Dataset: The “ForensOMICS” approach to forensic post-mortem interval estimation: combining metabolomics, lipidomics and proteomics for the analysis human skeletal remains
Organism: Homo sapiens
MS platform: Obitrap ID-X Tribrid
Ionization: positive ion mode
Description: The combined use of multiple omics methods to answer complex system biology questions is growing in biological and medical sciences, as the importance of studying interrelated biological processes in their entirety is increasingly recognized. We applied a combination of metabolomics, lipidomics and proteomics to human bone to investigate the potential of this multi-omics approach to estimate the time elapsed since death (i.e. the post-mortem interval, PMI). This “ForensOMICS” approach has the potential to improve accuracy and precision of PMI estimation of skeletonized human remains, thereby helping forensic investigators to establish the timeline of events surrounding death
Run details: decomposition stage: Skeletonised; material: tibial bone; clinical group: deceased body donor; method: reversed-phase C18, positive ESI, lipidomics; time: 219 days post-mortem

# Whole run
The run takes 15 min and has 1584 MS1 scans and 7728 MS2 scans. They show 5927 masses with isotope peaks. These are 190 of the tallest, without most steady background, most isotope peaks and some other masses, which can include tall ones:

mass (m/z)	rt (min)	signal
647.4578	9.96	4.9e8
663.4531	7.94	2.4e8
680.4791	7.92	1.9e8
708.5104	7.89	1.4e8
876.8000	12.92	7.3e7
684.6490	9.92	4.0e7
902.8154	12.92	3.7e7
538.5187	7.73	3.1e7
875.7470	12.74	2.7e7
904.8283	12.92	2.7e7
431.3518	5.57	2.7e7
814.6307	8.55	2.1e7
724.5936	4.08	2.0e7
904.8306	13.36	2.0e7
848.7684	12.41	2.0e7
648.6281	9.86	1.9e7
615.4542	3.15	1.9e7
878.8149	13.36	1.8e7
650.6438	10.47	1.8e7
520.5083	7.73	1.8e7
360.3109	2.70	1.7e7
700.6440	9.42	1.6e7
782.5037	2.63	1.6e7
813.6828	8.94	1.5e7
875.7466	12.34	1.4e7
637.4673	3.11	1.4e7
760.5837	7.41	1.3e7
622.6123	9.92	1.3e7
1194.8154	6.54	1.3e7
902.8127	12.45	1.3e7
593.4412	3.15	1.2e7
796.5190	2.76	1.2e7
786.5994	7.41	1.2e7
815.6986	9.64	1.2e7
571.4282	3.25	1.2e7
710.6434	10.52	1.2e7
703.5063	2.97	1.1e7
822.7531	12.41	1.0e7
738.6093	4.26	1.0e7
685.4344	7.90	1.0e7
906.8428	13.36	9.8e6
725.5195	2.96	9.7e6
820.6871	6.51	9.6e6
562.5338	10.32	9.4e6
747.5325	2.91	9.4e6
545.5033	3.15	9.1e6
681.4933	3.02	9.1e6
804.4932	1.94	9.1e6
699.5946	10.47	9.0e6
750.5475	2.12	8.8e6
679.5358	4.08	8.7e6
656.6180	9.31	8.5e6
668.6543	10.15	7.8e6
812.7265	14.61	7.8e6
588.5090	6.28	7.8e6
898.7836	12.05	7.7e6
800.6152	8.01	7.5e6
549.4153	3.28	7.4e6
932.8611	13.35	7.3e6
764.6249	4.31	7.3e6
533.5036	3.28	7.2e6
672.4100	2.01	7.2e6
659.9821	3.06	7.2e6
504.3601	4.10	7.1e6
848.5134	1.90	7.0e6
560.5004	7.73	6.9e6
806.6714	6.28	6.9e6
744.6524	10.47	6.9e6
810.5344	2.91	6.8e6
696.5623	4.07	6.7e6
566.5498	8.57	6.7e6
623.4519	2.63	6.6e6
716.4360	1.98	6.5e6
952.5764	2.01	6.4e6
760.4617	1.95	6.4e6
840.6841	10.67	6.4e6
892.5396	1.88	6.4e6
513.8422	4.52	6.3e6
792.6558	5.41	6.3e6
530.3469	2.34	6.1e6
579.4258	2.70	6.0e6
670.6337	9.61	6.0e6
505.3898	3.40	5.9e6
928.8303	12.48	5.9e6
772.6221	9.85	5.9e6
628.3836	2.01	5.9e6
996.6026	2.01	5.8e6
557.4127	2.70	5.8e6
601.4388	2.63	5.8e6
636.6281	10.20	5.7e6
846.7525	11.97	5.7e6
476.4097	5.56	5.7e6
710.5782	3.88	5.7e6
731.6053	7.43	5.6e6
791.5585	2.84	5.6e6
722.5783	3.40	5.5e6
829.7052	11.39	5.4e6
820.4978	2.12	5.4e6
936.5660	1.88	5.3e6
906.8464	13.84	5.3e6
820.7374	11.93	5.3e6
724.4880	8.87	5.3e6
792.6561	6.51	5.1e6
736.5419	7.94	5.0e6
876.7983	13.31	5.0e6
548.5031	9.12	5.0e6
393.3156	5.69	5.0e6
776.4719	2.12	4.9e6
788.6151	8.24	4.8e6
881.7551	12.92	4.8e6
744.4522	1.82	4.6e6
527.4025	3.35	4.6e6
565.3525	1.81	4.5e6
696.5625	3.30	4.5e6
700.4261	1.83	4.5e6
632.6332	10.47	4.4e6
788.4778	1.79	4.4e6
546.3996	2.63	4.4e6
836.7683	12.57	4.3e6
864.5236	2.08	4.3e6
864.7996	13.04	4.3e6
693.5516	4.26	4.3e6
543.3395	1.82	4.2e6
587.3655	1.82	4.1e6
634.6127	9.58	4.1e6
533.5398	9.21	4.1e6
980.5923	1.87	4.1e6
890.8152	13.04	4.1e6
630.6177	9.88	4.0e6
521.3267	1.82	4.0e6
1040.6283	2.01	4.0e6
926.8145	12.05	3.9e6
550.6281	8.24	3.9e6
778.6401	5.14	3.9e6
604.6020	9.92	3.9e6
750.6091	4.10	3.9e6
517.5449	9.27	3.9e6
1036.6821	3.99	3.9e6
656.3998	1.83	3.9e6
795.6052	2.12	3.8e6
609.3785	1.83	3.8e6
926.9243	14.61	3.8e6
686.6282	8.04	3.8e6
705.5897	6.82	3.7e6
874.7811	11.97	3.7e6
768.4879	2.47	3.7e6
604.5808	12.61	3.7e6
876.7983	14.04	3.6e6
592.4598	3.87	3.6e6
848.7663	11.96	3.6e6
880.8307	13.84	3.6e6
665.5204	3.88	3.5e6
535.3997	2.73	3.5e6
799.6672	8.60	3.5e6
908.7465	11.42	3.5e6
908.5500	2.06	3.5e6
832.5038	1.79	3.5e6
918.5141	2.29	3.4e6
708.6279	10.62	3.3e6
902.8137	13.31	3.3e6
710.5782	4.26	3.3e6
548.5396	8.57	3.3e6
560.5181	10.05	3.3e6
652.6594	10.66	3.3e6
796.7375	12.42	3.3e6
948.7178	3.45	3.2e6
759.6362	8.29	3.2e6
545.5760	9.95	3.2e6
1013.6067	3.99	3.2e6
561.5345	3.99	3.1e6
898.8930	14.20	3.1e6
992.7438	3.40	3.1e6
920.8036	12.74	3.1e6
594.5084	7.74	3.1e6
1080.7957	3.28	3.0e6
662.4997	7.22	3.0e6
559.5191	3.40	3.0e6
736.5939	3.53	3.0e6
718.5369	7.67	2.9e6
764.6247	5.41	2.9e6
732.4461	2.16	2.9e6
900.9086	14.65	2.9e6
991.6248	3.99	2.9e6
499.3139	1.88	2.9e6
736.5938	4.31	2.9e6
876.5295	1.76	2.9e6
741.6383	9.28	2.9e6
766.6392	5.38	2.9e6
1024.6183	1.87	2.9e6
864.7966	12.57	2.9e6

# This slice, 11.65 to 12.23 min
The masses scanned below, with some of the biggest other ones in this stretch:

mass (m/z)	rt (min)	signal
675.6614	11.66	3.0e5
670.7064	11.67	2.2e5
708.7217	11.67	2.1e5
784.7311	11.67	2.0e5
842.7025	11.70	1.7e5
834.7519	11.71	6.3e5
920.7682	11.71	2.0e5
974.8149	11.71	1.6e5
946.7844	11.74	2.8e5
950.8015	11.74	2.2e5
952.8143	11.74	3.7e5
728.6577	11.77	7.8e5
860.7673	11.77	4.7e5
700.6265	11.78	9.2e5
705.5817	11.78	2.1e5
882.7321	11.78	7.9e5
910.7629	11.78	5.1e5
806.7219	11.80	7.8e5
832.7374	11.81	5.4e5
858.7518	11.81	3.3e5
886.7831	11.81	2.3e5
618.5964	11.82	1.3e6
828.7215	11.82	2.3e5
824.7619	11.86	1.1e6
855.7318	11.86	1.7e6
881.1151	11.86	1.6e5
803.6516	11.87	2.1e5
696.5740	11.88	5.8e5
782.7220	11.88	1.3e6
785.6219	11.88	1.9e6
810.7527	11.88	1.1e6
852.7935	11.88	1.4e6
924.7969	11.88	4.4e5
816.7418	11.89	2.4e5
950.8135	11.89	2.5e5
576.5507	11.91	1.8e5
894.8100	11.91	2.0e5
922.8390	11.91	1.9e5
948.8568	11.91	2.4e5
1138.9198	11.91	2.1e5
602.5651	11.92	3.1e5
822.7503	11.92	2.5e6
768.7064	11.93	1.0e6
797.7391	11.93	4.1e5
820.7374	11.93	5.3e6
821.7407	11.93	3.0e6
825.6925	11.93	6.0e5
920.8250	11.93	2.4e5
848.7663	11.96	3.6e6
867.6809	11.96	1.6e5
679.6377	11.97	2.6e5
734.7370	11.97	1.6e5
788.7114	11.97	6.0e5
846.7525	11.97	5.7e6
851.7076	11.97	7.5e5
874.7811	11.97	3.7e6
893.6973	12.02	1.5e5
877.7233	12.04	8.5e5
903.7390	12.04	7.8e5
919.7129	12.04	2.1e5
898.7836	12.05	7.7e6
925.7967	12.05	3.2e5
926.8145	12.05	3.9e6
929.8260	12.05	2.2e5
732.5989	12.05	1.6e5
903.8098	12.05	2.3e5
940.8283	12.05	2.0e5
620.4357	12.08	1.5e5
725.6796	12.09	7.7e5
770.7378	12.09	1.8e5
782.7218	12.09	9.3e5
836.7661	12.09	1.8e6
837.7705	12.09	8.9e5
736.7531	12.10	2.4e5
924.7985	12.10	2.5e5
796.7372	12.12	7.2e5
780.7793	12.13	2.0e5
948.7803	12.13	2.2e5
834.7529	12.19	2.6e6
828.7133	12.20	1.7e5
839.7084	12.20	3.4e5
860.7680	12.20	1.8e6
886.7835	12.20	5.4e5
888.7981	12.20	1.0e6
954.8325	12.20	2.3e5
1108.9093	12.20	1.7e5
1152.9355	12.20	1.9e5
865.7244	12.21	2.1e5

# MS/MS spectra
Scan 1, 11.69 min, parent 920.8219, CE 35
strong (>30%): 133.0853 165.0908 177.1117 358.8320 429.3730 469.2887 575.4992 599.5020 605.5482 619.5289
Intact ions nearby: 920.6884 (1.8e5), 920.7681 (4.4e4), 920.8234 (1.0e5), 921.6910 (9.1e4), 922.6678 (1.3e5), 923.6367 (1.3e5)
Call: Ion formula probably C57H110NO7+. The spectrum may be mixed.

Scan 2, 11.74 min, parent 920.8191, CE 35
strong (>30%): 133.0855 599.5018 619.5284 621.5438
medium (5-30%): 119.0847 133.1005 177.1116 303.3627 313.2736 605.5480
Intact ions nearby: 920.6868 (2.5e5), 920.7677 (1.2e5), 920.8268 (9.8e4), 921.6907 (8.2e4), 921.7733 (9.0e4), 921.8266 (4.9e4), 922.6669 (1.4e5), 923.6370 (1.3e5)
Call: Ion formula probably C57H108NO7+. Confidence 0.83. Class: Glycerolipids. What was isolated is the M+2 isotope of that ion. The spectrum may be mixed.

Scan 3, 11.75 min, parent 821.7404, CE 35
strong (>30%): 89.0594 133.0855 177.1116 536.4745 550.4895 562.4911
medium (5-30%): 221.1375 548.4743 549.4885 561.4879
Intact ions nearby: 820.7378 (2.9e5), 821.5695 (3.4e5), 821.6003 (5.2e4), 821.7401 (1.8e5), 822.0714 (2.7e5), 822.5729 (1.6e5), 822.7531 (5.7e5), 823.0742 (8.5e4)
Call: Ion formula probably C51H98NO6+. The spectrum may be mixed.

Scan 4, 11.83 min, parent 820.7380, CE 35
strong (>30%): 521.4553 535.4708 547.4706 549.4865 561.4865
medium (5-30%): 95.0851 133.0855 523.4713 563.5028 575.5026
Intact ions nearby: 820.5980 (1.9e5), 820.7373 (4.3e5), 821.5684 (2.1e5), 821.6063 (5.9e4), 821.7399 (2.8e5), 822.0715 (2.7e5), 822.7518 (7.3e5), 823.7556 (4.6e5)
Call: Peaks explained: 561.4865 C36H65O4+, 549.4865 C35H65O4+, 535.4708 C34H63O4+, 521.4553 C33H61O4+. Lipid: TG 48:2 (C51H94O6, [M+NH4]+). Only the total of carbons and double bonds is known.

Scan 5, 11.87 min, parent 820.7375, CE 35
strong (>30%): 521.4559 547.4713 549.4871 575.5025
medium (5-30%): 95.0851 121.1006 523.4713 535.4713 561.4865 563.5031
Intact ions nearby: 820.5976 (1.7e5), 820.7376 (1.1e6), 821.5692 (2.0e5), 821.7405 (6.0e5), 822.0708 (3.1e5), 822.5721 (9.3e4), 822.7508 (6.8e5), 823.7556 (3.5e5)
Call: Assigned product ions: 575.5025 C37H67O4+, 549.4871 C35H65O4+, 547.4713 C35H63O4+, 521.4559 C33H61O4+. [M+NH4]+ of TG 48:2, C51H94O6 (rule-based lipid annotation). Only the total of carbons and double bonds is known.

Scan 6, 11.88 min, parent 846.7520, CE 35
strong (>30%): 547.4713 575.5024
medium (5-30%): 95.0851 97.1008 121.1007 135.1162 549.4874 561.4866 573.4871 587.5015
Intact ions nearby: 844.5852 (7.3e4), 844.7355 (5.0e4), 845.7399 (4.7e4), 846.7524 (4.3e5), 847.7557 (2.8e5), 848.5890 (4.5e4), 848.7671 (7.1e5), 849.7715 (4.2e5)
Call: Fragment formulas: 575.5024 C37H67O4+, 549.4874 C35H65O4+, 547.4713 C35H63O4+, 135.1162 C10H15+, 121.1007 C9H13+, 95.0851 C7H11+. Ion C53H100NO6+, likely [M+NH4]+ of C53H96O6; structure open. Confidence 0.95. Class: Glycerolipids.

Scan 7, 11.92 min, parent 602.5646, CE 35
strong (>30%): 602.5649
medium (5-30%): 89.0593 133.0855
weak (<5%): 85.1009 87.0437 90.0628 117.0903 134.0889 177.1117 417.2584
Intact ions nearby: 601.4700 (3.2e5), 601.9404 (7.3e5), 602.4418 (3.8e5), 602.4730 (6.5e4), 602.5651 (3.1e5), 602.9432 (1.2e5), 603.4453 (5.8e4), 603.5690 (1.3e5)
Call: Small ions: 117.0903 C6H13O2+, 89.0593 C4H9O2+, 87.0437 C4H7O2+, 85.1009 C6H13+. The spectrum may be mixed.

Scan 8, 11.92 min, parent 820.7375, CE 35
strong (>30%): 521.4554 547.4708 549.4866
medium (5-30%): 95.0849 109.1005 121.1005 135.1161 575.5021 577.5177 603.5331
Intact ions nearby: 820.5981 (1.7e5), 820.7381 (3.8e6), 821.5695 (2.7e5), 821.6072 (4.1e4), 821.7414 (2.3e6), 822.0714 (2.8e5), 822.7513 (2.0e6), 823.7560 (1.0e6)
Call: Fragments: 577.5177 C37H69O4+, 575.5021 C37H67O4+, 549.4866 C35H65O4+, 547.4708 C35H63O4+, 521.4554 C33H61O4+, 95.0849 C7H11+. [M+NH4]+ of TG 48:2, C51H94O6 (rule-based lipid annotation). Sum composition; the individual chains are not resolved.

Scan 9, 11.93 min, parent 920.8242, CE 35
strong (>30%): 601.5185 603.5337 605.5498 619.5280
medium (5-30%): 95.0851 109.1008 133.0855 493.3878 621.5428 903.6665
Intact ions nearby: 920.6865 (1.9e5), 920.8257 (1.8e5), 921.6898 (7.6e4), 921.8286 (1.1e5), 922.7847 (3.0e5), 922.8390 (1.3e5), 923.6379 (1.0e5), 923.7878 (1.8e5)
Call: Fragments: 619.5280 C39H71O5+, 605.5498 C39H73O4+, 603.5337 C39H71O4+. Ion formula probably C57H110NO7+. The spectrum may be mixed.

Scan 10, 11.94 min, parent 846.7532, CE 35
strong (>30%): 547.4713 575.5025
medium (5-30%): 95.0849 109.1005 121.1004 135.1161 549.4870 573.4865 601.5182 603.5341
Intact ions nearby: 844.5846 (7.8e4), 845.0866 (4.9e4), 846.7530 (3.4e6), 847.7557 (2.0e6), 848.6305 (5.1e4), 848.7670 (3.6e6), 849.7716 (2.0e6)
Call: Fragments: 575.5025 C37H67O4+, 549.4870 C35H65O4+, 547.4713 C35H63O4+. Lipid: TG 50:3 (C53H96O6, [M+NH4]+). Sum composition; the individual chains are not resolved.

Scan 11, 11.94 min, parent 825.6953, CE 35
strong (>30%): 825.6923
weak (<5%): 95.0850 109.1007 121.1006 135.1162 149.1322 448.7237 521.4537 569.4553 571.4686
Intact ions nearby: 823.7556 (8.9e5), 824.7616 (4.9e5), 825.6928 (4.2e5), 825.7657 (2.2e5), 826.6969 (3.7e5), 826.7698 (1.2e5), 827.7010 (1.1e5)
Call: Appears at about the same time as scan 4, and together they fit one molecule, C51H94O6, as [M+NH4]+ there and [M+Na]+ here. From this scan alone: Assigned product ions: 521.4537 C33H61O4+, 121.1006 C9H13+, 95.0850 C7H11+. Ion formula probably C53H93O6+.

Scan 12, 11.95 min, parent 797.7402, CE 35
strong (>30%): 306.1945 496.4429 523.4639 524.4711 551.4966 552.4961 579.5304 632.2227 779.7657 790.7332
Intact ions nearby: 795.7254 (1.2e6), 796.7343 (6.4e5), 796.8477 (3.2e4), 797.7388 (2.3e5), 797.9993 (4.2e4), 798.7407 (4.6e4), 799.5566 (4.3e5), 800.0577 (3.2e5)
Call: The ion is C49H98NO6+. What was isolated is the M+1 isotope of that ion.

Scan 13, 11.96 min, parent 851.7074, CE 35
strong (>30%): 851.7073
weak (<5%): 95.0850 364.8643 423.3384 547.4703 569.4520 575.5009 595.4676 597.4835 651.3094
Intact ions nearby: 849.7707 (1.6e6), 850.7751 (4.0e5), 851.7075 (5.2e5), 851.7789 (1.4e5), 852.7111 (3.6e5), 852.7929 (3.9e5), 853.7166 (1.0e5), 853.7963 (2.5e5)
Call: Elutes with scan 10, and together they fit one molecule, C53H96O6, as [M+NH4]+ there and [M+Na]+ here. So this ion is probably C53H96NaO6+.

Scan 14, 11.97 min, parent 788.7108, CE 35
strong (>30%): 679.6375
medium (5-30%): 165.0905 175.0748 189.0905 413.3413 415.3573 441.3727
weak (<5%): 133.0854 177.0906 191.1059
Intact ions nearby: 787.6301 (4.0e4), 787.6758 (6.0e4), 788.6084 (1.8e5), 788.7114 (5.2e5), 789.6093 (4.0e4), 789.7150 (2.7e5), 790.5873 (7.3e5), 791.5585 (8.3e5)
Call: Peaks explained: 679.6375 C47H83O2+, 165.0905 C10H13O2+. Ion C50H94NO5+, likely [M+NH4]+ of C50H90O5; structure open. Confidence 0.72. Class: Prenol lipids.

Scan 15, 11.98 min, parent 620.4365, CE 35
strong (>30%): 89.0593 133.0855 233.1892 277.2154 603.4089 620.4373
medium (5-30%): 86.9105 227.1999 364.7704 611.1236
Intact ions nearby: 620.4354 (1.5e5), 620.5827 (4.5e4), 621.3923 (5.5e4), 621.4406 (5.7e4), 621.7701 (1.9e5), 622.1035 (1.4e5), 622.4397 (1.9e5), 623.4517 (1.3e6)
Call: Assigned ions: 603.4089 C32H59O10+, 277.2154 C18H29O2+, 233.1892 C16H25O+, 89.0593 C4H9O2+. Ion C32H62NO10+, likely [M+NH4]+ of C32H58O10; structure open. Confidence 0.94.
Structure candidates for C32H58O10 [M+NH4]+, most likely first: 29% Igepal CA, CC(C)(C)CC(C)(C)c1ccc(OCCOCCOCCOCCOCCOCCOCCOCCOCCO)cc1; 17% CCCCCCCCc1ccc(OCCOCCOCCOCCOCCOCCOCCOCCOCCO)cc1; 3% CCCCCCCCc1ccccc1OCCOCCOCCOCCOCCOCCOCCOCCOCCO; 51% something else

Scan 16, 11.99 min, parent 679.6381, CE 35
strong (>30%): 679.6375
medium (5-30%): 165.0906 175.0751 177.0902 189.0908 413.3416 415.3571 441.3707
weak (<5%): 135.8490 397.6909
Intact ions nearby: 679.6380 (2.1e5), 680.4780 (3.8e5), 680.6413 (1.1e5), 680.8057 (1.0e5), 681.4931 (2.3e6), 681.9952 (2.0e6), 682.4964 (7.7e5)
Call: Appears at about the same time as scan 14, whose fragments include this mass, so it may be a piece broken off in the ion source. Going by this scan only: Tentative formulas, best first: C47H83O2+, score 0.88. The first would be C47H82O2 as [M+H]+. If C47H83O2+: fragment formulas: 415.3571 C28H47O2+, 165.0906 C10H13O2+.

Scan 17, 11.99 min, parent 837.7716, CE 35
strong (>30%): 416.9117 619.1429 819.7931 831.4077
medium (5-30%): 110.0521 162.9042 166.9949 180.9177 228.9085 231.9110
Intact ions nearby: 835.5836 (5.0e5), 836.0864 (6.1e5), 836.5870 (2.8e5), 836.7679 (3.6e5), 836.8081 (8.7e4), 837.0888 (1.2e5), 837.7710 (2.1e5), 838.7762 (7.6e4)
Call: Ion formula probably C52H102NO6+. What was isolated is the M+1 isotope of that ion.

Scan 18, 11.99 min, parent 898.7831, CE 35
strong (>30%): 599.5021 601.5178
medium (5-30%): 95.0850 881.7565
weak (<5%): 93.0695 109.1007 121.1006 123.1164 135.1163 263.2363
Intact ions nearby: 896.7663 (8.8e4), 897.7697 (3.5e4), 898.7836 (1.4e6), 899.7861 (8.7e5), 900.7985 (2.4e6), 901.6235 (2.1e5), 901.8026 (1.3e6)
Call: Fragment formulas: 881.7565 C57H101O6+, 601.5178 C39H69O4+, 599.5021 C39H67O4+, 263.2363 C18H31O+, 109.1007 C8H13+, 95.0850 C7H11+. triacylglycerol; TG 54:5; C57H100O6; [M+NH4]+. Only the total of carbons and double bonds is known.

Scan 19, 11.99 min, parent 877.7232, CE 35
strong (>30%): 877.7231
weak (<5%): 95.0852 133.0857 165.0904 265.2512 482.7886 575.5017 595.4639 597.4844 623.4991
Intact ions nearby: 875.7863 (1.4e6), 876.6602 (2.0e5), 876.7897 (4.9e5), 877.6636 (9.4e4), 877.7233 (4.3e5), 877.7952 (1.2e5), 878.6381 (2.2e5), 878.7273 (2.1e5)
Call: Ion C55H98NaO6+, likely [M+Na]+ of C55H98O6; structure open. Confidence 0.92. Class: Glycerolipids. This scan alone may not settle the call.

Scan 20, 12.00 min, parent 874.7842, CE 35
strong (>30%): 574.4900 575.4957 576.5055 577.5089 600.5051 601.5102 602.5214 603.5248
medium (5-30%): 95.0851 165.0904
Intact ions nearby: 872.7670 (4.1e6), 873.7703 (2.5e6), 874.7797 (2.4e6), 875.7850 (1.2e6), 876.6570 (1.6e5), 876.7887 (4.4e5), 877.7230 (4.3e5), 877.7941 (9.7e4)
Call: Ion formula probably C55H104NO6+. This scan alone may not settle the call.

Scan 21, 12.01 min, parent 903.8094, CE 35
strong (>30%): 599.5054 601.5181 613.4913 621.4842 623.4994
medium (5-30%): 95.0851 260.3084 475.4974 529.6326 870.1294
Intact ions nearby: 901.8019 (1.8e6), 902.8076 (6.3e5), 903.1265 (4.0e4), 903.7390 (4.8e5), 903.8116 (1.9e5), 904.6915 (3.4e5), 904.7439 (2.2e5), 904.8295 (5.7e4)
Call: Ion formula probably C56H107N2O6+. This ion alone may not settle the call. Confidence 0.52. The spectrum may be mixed.

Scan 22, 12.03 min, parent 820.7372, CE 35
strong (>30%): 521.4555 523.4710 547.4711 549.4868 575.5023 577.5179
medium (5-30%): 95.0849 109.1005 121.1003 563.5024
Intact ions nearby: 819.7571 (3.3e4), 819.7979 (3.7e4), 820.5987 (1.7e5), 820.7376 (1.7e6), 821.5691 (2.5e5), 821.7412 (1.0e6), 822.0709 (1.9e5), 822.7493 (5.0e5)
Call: Fragment formulas: 549.4868 C35H65O4+, 547.4711 C35H63O4+. [M+NH4]+ of TG 48:2, C51H94O6 (rule-based lipid annotation).

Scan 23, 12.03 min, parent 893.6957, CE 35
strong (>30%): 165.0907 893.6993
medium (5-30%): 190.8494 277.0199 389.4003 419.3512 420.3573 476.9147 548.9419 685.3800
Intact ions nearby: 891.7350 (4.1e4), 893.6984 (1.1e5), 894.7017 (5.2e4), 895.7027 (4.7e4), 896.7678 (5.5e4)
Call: Comes out with scan 19, and together they fit one molecule, C55H98O6, as [M+Na]+ there and [M+K]+ here. The ion is then C55H98KO6+.

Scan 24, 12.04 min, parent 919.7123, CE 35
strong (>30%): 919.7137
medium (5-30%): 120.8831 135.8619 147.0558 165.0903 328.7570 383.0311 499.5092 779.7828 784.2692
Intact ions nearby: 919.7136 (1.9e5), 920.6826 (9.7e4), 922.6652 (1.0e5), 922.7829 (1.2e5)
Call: Comes out with scan 18, and the two masses fit one molecule, C57H100O6, as [M+NH4]+ there and [M+K]+ here. So this ion is probably C57H100KO6+.

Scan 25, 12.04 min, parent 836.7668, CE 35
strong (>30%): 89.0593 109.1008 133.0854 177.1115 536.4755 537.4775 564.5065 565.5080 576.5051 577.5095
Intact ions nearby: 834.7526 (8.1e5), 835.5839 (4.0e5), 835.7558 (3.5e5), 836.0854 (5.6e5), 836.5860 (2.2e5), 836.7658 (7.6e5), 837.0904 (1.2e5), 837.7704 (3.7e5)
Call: The ion is C52H102NO6+. This scan alone may not settle the call.

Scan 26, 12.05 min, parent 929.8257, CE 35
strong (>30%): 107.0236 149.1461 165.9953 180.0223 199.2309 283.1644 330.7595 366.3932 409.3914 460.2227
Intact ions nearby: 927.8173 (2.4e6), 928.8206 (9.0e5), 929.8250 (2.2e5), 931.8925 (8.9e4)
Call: Ion formula probably C58H109N2O6+. This ion alone may not settle the call.

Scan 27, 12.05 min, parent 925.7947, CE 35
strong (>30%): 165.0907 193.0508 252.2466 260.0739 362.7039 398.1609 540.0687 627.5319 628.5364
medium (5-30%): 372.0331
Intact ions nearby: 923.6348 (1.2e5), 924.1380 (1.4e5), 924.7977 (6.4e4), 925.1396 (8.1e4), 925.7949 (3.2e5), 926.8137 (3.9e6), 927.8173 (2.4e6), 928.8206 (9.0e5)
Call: The ion is C58H105N2O6+. This ion alone may not settle the call. Confidence 0.94.

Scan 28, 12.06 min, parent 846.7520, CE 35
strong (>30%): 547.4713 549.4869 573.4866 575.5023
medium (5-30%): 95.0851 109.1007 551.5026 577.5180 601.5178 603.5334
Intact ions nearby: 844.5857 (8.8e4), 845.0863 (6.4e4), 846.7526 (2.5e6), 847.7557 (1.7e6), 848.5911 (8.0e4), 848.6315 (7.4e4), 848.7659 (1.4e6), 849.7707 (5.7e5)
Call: [M+NH4]+ of TG 50:3, C53H96O6 (rule-based lipid annotation).

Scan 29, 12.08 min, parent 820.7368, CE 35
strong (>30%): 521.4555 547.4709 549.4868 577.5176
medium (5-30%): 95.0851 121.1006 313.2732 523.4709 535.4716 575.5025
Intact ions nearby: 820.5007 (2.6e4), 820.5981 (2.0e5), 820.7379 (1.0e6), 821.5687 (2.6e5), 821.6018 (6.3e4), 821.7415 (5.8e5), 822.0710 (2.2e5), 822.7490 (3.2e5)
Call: Peaks explained: 577.5176 C37H69O4+, 575.5025 C37H67O4+, 549.4868 C35H65O4+, 547.4709 C35H63O4+, 523.4709 C33H63O4+, 521.4555 C33H61O4+. triacylglycerol; TG 48:2; C51H94O6; [M+NH4]+. Sum composition; the individual chains are not resolved.

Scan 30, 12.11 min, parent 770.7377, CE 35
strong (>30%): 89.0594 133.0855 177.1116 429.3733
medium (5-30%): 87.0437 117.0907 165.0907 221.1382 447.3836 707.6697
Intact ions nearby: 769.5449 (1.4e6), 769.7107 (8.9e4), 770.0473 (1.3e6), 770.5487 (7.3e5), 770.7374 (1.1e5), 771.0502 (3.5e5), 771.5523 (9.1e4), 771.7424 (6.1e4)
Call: Small ions: 165.0907 C10H13O2+, 117.0907 C6H13O2+, 89.0594 C4H9O2+, 87.0437 C4H7O2+. The spectrum may be mixed.

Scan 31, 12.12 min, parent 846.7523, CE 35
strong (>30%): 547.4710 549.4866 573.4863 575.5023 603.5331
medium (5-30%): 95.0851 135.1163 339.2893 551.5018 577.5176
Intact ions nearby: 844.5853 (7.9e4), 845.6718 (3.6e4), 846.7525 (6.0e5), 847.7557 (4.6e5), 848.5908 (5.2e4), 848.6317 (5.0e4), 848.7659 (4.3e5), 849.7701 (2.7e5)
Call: Fragment formulas: 575.5023 C37H67O4+, 573.4863 C37H65O4+, 549.4866 C35H65O4+, 547.4710 C35H63O4+. Level 3: TG 50:3 | C53H96O6 | [M+NH4]+.

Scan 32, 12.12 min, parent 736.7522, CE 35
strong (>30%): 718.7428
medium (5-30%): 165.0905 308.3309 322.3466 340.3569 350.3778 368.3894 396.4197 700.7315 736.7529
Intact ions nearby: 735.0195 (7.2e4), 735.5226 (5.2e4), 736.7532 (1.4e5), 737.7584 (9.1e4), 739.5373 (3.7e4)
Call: Peaks explained: 718.7428 C48H96NO2+, 350.3778 C24H48N+, 308.3309 C21H42N+. Ion C48H98NO3+, likely [M+H]+ of C48H97NO3; structure open. Confidence 0.97. Class: Sphingolipids.

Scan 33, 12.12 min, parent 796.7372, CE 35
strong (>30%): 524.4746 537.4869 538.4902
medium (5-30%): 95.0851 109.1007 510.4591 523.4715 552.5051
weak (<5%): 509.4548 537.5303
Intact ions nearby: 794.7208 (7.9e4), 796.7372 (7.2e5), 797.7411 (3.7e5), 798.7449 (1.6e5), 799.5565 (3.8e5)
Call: Fragments: 537.4869 C34H65O4+, 523.4715 C33H63O4+, 509.4548 C32H61O4+, 109.1007 C8H13+, 95.0851 C7H11+. [M+NH4]+ of TG 46:0, C49H94O6 (rule-based lipid annotation).

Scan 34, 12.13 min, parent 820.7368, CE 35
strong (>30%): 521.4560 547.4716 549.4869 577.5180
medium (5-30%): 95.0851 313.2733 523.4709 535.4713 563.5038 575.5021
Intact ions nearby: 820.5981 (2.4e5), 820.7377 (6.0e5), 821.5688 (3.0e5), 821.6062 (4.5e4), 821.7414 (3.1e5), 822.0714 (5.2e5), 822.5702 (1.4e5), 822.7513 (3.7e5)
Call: Assigned product ions: 577.5180 C37H69O4+, 549.4869 C35H65O4+, 547.4716 C35H63O4+. Level 3: TG 48:2 | C51H94O6 | [M+NH4]+. Sum composition; the individual chains are not resolved.

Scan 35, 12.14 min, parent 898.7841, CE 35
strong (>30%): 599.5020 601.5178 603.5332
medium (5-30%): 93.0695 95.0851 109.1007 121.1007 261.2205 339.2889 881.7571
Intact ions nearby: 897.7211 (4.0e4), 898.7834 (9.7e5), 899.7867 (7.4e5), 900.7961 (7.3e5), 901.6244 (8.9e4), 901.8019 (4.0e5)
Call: Assigned ions: 601.5178 C39H69O4+, 599.5020 C39H67O4+. Lipid: TG 54:5 (C57H100O6, [M+NH4]+).

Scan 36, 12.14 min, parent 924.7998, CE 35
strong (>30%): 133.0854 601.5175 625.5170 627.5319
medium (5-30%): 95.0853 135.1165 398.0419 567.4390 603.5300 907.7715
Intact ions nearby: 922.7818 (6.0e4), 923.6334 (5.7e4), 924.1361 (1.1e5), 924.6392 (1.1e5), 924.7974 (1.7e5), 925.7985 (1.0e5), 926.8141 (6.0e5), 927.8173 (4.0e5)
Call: Peaks explained: 627.5319 C41H71O4+, 625.5170 C41H69O4+, 601.5175 C39H69O4+, 567.4390 C37H59O4+. triacylglycerol; TG 56:6; C59H102O6; [M+NH4]+.

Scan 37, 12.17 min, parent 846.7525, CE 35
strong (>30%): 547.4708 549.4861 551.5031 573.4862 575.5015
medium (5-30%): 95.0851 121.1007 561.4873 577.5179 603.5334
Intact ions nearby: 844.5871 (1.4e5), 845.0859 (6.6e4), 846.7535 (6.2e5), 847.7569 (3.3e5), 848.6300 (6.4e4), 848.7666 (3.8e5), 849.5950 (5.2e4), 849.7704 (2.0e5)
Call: Assigned product ions: 575.5015 C37H67O4+, 573.4862 C37H65O4+, 549.4861 C35H65O4+, 547.4708 C35H63O4+. triacylglycerol; TG 50:3; C53H96O6; [M+NH4]+. Sum composition; the individual chains are not resolved.

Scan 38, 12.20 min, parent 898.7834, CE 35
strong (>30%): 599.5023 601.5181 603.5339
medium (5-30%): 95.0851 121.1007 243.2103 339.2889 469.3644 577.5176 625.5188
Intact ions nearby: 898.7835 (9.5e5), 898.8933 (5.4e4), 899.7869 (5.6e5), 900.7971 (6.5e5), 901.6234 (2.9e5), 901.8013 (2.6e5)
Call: Assigned product ions: 603.5339 C39H71O4+, 601.5181 C39H69O4+, 599.5023 C39H67O4+, 339.2889 C21H39O3+. [M+NH4]+ of TG 54:5, C57H100O6 (rule-based lipid annotation).

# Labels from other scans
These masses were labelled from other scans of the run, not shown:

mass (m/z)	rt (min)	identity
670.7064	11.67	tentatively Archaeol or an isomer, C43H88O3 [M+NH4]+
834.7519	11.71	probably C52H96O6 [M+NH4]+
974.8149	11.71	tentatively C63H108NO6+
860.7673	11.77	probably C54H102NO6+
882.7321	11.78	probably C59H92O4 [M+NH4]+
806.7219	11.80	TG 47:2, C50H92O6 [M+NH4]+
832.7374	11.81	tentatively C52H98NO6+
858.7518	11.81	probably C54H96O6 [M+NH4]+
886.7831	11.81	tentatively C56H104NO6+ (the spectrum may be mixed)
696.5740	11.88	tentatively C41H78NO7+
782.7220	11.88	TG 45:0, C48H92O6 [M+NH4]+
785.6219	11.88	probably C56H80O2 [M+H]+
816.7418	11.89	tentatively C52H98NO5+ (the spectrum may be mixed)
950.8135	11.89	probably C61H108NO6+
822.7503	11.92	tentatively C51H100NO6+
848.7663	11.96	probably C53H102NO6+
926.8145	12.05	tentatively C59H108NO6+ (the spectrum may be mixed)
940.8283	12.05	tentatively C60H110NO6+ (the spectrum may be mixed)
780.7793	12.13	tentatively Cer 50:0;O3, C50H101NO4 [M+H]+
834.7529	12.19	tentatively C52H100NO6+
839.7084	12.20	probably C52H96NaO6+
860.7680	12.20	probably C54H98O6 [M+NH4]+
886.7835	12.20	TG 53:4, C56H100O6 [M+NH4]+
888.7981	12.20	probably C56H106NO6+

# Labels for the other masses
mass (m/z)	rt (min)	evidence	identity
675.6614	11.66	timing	probably [M+Na]+ of the molecule that gives 670.7064 (tentatively Archaeol or an isomer)
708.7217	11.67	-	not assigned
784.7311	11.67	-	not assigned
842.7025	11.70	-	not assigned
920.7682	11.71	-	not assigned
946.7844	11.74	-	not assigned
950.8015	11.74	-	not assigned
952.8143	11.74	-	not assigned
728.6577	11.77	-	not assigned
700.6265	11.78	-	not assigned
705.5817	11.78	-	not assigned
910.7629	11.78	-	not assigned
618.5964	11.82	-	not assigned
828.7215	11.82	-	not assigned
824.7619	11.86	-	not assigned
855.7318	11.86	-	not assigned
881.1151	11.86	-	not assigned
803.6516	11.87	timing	probably [M+K]+ of the molecule that gives 782.7220 (TG 45:0)
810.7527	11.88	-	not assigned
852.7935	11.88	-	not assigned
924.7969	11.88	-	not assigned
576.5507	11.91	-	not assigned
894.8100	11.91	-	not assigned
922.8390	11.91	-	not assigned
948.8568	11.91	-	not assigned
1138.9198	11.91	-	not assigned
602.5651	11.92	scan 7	not assigned
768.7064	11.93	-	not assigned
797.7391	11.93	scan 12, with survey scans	probably an isotope peak of 796.7338
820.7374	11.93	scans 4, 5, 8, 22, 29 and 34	TG 48:2, C51H94O6 [M+NH4]+
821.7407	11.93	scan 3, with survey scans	probably an isotope peak of 820.7374
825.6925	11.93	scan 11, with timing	tentatively C53H93O6+, though it may just be [M+Na]+ of the molecule that gives 820.7374 (TG 48:2)
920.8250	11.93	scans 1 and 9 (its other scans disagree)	tentatively C57H110NO7+ (the spectrum may be mixed)
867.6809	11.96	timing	probably [M+K]+ of the molecule that gives 846.7525 (TG 50:3)
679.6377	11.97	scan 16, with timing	probably an in-source fragment of the molecule that gives 788.7114 (C50H90O5)
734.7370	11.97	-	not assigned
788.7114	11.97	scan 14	probably C50H90O5 [M+NH4]+
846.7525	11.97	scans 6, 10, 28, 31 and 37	TG 50:3, C53H96O6 [M+NH4]+
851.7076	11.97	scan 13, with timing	probably [M+Na]+ of the molecule that gives 846.7525 (TG 50:3)
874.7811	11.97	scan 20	tentatively C55H104NO6+
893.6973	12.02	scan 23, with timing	probably [M+K]+ of the molecule that gives 877.7233 (C55H98O6)
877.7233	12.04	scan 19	probably C55H98O6 [M+Na]+
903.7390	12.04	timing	probably [M+Na]+ of the molecule that gives 898.7836 (TG 54:5)
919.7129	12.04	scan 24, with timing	probably [M+K]+ of the molecule that gives 898.7836 (TG 54:5)
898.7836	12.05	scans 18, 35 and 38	TG 54:5, C57H100O6 [M+NH4]+
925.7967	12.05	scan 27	probably C58H105N2O6+
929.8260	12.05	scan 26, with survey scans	probably an isotope peak of 926.8145, and not the ion that its scan alone suggests
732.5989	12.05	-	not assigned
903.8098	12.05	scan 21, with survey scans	probably an isotope peak of 900.7968, and not the ion that its scan alone suggests
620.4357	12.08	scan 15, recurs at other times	probably C32H58O10 [M+NH4]+ (perhaps background, or a peak's tail)
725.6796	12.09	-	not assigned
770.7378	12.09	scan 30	not assigned
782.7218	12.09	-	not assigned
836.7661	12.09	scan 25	probably C52H102NO6+
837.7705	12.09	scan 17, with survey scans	probably an isotope peak of 836.7661
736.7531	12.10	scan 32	probably C48H97NO3 [M+H]+
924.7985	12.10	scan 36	TG 56:6, C59H102O6 [M+NH4]+
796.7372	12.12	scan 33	TG 46:0, C49H94O6 [M+NH4]+
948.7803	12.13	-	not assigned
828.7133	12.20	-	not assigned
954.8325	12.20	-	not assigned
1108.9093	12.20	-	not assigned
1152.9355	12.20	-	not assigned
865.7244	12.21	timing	probably [M+Na]+ of the molecule that gives 860.7680 (C54H98O6)

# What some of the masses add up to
- At 11.67 min, 2 masses probably come from one molecule, tentatively Archaeol or an isomer (C43H88O3): 670.7064 [M+NH4]+ and 675.6614 [M+Na]+.
- At 11.88 min, 2 masses probably come from one molecule, TG 45:0 (C48H92O6): 782.7220 [M+NH4]+ and 803.6516 [M+K]+.
- At 11.97 min, 3 masses probably come from one molecule, TG 50:3 (C53H96O6): 846.7525 [M+NH4]+, 851.7076 [M+Na]+ and 867.6809 [M+K]+.
- At 11.97 min, 2 masses probably come from one molecule, C50H90O5: 788.7114 [M+NH4]+ and 679.6377 fragment.
- At 12.04 min, 2 masses probably come from one molecule, C55H98O6: 877.7233 [M+Na]+ and 893.6973 [M+K]+.
- At 12.05 min, 3 masses probably come from one molecule, TG 54:5 (C57H100O6): 898.7836 [M+NH4]+, 903.7390 [M+Na]+ and 919.7129 [M+K]+.
- At 12.20 min, 2 masses probably come from one molecule, C54H98O6: 860.7680 [M+NH4]+ and 865.7244 [M+Na]+.